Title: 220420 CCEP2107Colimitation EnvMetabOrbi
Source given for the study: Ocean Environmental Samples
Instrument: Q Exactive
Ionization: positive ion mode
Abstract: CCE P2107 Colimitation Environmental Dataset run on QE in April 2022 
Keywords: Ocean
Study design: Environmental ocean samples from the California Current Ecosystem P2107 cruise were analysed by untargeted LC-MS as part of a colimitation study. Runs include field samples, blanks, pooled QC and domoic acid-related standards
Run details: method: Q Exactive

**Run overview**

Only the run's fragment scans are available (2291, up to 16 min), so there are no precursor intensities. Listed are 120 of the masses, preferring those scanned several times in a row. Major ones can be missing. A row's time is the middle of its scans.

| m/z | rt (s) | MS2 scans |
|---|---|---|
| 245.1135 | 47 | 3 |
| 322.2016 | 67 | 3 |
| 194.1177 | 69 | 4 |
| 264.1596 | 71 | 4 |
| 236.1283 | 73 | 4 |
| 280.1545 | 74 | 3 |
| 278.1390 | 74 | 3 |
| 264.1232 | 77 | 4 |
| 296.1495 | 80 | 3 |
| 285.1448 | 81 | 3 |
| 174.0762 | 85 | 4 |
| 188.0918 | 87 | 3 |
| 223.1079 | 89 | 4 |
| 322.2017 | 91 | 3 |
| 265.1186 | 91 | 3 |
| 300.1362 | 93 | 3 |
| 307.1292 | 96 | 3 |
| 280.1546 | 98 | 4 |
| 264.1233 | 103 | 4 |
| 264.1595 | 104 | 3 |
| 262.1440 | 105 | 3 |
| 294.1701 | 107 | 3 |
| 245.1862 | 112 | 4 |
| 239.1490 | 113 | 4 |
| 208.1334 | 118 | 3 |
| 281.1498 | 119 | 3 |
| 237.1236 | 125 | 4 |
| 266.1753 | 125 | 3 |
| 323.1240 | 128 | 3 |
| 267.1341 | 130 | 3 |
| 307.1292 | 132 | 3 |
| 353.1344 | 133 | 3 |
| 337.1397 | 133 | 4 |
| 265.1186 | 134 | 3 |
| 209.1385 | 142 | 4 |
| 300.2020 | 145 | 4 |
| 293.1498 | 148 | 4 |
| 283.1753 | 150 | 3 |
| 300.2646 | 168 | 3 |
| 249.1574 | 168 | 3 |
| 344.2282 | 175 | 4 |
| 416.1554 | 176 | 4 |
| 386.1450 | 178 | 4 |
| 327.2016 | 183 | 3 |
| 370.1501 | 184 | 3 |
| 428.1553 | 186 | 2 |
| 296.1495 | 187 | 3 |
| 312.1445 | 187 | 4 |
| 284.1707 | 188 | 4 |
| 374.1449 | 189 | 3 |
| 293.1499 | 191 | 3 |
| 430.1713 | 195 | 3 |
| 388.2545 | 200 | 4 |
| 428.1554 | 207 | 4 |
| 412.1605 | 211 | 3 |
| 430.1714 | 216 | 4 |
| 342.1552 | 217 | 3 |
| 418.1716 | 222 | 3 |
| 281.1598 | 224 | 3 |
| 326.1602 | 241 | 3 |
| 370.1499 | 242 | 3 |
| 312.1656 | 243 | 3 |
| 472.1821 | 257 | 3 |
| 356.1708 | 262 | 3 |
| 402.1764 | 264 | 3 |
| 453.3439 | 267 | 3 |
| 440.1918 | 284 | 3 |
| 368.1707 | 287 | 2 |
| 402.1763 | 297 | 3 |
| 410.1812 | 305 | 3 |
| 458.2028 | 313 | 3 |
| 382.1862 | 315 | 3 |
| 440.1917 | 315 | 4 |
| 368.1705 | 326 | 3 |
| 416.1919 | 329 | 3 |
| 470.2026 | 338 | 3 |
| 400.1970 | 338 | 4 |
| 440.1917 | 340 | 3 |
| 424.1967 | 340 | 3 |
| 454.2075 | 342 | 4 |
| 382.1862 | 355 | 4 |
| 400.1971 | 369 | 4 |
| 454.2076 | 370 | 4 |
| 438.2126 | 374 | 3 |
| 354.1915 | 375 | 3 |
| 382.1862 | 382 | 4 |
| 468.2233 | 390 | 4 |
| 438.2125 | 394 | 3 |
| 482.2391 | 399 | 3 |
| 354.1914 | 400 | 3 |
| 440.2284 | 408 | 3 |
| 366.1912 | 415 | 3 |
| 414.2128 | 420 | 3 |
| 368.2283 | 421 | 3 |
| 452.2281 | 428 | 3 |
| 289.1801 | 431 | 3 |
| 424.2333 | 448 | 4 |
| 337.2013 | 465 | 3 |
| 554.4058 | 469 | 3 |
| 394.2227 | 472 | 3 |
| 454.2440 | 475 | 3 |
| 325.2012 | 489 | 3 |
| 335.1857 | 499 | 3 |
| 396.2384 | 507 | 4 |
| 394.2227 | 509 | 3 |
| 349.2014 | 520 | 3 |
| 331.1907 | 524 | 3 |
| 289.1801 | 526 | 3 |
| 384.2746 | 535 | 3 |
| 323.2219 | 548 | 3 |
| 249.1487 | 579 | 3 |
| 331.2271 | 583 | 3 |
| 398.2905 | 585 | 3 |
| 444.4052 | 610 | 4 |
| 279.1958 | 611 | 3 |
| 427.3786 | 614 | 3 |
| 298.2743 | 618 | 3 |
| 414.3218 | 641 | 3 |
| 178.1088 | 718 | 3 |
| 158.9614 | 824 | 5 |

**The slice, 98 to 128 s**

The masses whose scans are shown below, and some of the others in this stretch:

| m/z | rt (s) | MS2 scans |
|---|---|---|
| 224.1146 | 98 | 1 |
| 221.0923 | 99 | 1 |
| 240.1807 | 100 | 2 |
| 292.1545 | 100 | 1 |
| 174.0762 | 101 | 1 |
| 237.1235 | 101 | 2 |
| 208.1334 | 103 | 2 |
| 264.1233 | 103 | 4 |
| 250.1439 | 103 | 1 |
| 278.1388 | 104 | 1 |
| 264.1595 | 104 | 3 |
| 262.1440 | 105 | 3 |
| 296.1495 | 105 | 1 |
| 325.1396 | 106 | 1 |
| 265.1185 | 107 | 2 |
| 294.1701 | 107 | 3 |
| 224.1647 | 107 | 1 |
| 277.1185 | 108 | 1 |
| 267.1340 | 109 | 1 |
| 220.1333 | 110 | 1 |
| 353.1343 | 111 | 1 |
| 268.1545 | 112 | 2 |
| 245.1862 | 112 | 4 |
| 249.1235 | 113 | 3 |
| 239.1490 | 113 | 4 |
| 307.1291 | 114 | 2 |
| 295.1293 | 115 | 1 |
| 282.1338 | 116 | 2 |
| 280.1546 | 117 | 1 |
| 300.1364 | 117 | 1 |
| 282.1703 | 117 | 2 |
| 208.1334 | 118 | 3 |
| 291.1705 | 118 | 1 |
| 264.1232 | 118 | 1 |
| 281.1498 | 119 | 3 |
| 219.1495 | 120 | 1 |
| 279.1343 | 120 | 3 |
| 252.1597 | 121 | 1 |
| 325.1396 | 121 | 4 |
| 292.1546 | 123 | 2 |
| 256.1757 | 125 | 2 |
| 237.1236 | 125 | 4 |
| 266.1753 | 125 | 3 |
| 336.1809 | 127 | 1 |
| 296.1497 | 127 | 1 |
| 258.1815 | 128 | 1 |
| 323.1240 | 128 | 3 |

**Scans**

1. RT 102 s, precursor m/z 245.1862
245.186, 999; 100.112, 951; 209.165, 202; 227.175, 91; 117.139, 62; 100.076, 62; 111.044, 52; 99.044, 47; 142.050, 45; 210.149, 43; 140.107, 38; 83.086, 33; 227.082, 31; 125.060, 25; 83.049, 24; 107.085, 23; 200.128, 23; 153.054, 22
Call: Ion C12H25N2O3+, likely [M+H]+ of C12H24N2O3; structure open.
Candidates for C12H24N2O3 [M+H]+, with the chance of each: 6-(6-aminohexylamino)-6-oxohexanoic acid, NCCCCCCNC(=O)CCCCC(=O)O (in silico) (0.22); other (0.78)

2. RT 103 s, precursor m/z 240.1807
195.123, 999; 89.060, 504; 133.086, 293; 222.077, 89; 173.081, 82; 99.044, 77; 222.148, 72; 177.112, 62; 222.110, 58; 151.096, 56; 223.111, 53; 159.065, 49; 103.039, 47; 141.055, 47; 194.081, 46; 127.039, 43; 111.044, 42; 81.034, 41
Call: Ion C10H26NO5+, likely [M+NH4]+ of C10H22O5; structure open.

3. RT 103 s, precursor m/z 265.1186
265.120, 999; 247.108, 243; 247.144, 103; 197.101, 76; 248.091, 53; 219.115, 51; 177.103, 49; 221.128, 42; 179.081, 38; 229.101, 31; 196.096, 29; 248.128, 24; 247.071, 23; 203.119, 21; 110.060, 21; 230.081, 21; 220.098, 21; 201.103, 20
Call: Ion formula C13H17N2O4+; adduct and structure open.

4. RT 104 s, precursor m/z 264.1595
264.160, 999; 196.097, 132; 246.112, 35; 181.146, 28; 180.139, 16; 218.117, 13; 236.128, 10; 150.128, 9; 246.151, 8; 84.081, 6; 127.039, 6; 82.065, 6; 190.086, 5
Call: Ion formula C15H22NO3+; adduct and structure open.

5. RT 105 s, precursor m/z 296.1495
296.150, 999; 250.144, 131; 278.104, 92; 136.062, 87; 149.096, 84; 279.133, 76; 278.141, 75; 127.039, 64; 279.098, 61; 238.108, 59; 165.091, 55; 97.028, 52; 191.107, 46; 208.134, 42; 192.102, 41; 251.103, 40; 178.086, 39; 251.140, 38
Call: Ion C15H22NO5+, likely [M+H]+ of C15H21NO5; structure open.

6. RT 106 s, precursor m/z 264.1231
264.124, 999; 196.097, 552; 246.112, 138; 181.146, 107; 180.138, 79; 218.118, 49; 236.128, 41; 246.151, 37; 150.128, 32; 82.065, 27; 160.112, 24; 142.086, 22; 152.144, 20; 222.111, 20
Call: Ion C14H18NO4+, likely [M+H]+ of C14H17NO4; structure open.

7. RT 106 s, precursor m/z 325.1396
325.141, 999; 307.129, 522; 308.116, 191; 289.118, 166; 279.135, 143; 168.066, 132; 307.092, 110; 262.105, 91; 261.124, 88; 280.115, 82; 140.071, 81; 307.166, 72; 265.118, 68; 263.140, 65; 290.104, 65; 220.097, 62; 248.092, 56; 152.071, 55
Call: Ion formula C15H21N2O6+; adduct and structure open.

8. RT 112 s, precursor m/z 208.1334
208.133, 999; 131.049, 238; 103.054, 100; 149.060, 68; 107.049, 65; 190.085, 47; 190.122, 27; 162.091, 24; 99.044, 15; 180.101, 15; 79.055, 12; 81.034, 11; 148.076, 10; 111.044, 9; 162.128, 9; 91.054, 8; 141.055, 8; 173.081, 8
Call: Ion formula C12H18NO2+; adduct and structure open.

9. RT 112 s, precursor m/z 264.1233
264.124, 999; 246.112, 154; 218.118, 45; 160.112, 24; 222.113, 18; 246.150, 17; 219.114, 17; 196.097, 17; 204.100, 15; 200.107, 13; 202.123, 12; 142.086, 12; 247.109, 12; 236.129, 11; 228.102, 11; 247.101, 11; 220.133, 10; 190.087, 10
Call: Ion formula C14H18NO4+; adduct and structure open.

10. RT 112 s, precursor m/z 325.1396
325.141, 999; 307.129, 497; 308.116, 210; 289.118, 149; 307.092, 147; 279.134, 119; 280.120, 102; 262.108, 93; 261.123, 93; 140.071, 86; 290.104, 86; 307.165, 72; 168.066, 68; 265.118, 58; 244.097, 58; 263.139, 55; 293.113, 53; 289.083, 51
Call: Ion formula C15H21N2O6+; adduct and structure open.

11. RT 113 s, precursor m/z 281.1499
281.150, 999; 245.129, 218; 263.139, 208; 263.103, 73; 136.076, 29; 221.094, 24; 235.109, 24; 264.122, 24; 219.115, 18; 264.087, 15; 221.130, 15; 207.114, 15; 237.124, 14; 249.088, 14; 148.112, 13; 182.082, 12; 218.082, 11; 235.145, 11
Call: Ion formula C14H21N2O4+; adduct and structure open.
Candidates for C14H20N2O4 [M+H]+, with the chance of each: NCCCC(NC(Cc1ccccc1)C(=O)O)C(=O)O (0.15); 2,5-bis(propylamino)terephthalic acid, CCCNc1cc(C(=O)O)c(NCCC)cc1C(=O)O (0.09); other (0.76)

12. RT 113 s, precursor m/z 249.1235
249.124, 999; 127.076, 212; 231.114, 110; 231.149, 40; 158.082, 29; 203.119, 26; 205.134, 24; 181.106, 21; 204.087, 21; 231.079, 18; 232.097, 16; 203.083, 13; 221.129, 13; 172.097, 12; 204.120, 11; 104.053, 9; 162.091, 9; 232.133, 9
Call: Ion formula C13H17N2O3+; adduct and structure open.

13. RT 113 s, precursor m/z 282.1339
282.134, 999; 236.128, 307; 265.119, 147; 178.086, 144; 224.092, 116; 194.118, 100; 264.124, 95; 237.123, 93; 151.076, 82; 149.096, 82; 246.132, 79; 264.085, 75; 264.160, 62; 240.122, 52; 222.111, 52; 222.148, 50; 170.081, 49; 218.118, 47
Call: Ion C14H20NO5+, likely [M+H]+ of C14H19NO5; structure open.

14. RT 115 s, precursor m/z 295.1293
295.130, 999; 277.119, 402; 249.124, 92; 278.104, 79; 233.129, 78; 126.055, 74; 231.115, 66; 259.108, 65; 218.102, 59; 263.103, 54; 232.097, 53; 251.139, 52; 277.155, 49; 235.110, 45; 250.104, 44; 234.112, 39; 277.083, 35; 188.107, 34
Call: Ion formula C14H19N2O5+; adduct and structure open.

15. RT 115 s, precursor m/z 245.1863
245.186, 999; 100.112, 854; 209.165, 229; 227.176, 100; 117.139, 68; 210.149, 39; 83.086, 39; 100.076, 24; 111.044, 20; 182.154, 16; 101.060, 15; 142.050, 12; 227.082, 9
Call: Ion C12H25N2O3+, likely [M+H]+ of C12H24N2O3; structure open.
Candidates for C12H24N2O3 [M+H]+, with the chance of each: 6-(6-aminohexylamino)-6-oxohexanoic acid, NCCCCCCNC(=O)CCCCC(=O)O (in silico) (0.22); other (0.78)

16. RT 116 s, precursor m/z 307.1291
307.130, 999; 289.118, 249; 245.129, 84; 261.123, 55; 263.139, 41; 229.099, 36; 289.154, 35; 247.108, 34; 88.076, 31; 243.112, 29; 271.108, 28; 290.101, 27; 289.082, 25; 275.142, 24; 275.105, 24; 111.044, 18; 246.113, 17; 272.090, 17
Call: Ion formula C15H19N2O5+; adduct and structure open.

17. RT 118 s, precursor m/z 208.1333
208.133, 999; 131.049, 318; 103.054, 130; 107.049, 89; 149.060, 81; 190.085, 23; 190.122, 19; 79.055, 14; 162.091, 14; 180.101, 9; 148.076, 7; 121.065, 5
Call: Ion formula C12H18NO2+; adduct and structure open.

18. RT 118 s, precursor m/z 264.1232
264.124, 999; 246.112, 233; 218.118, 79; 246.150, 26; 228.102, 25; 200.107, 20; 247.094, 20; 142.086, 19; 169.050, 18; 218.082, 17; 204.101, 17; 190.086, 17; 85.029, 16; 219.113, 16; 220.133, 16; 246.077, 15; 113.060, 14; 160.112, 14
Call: Appears at about the same time as scan 13, and the two masses fit one molecule, C14H19NO5, as [M+H]+ there and [M+H-H2O]+ here. That would make the ion C14H18NO4+.

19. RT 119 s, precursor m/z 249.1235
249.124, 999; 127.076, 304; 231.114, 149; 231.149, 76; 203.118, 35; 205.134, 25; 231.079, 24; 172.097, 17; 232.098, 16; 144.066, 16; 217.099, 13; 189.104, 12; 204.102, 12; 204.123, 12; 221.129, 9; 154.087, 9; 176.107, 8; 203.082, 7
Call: Ion formula C13H17N2O3+; adduct and structure open.

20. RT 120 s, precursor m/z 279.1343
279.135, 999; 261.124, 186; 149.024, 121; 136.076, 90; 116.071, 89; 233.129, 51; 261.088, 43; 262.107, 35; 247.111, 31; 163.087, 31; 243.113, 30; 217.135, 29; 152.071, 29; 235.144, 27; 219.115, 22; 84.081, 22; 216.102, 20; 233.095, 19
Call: Ion formula C14H19N2O4+; adduct and structure open.

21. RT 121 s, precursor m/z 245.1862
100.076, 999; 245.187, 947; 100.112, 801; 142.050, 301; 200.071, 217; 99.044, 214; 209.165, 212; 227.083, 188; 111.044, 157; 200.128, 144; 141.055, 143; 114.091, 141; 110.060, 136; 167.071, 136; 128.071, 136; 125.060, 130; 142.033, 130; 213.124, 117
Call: Ion formula C12H25N2O3+; adduct and structure open.

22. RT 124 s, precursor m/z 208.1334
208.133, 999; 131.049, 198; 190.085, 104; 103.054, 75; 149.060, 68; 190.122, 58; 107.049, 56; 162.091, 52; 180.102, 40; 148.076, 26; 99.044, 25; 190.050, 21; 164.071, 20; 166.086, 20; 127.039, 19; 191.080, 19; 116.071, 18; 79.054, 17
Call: Ion formula C12H18NO2+; adduct and structure open.

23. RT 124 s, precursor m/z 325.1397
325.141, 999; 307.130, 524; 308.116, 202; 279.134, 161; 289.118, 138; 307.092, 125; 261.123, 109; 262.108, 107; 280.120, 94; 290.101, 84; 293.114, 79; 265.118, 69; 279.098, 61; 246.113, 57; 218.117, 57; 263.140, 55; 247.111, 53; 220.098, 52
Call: Ion formula C15H21N2O6+; adduct and structure open.

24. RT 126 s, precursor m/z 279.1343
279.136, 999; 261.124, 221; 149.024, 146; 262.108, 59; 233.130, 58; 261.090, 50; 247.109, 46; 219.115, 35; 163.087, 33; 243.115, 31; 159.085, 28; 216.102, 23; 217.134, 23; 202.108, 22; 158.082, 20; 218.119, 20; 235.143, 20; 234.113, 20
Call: Ion formula C14H19N2O4+; adduct and structure open.

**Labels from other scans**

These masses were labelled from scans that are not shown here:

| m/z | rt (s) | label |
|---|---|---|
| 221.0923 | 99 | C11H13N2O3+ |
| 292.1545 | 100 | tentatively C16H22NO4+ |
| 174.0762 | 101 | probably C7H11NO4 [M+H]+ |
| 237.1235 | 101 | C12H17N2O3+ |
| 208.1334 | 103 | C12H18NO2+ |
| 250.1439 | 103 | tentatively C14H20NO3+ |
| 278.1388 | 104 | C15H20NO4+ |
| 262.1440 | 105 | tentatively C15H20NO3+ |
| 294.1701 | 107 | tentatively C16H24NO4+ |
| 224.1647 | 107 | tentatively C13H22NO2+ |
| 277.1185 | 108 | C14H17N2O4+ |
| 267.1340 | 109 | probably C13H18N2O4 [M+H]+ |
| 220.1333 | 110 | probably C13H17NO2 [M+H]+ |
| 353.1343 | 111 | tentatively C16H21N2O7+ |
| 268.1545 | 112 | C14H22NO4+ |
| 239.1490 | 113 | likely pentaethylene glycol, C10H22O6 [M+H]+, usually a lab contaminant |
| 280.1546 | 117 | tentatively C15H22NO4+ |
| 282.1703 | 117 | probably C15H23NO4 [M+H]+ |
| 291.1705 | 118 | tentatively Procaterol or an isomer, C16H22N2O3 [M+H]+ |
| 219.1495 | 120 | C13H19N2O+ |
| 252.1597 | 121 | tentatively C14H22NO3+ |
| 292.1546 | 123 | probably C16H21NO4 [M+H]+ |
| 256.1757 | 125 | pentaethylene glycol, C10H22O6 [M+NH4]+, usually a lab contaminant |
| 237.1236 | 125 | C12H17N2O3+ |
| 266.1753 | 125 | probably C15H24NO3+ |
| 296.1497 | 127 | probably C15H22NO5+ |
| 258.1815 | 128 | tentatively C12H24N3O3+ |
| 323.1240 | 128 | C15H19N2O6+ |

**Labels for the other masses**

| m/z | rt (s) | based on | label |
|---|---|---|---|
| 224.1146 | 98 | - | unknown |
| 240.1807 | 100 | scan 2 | probably C10H22O5 [M+NH4]+ |
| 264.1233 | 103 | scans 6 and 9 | probably C14H17NO4 [M+H]+ |
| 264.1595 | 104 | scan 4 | C15H22NO3+ |
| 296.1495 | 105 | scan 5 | probably C15H21NO5 [M+H]+ |
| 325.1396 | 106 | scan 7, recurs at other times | C15H21N2O6+ (perhaps background, or a peak's tail) |
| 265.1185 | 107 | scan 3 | C13H17N2O4+ |
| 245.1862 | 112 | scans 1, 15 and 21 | probably C12H24N2O3 [M+H]+ |
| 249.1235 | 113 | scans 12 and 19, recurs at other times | C13H17N2O3+ (perhaps background, or a peak's tail) |
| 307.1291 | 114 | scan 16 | C15H19N2O5+ |
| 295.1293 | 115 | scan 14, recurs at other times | C14H19N2O5+ (perhaps background, or a peak's tail) |
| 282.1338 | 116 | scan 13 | probably C14H19NO5 [M+H]+ |
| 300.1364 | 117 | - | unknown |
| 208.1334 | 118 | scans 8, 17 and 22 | C12H18NO2+ |
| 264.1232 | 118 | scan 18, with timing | probably [M+H-H2O]+ of the molecule that gives 282.1338 (C14H19NO5) |
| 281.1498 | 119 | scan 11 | C14H21N2O4+ |
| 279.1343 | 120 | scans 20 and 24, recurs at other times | C14H19N2O4+ (perhaps background, or a peak's tail) |
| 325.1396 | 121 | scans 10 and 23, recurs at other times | C15H21N2O6+ (perhaps background, or a peak's tail) |
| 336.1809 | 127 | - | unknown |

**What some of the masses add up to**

- At 116 s, 2 masses probably come from one molecule, C14H19NO5: 282.1338 [M+H]+ and 264.1232 [M+H-H2O]+.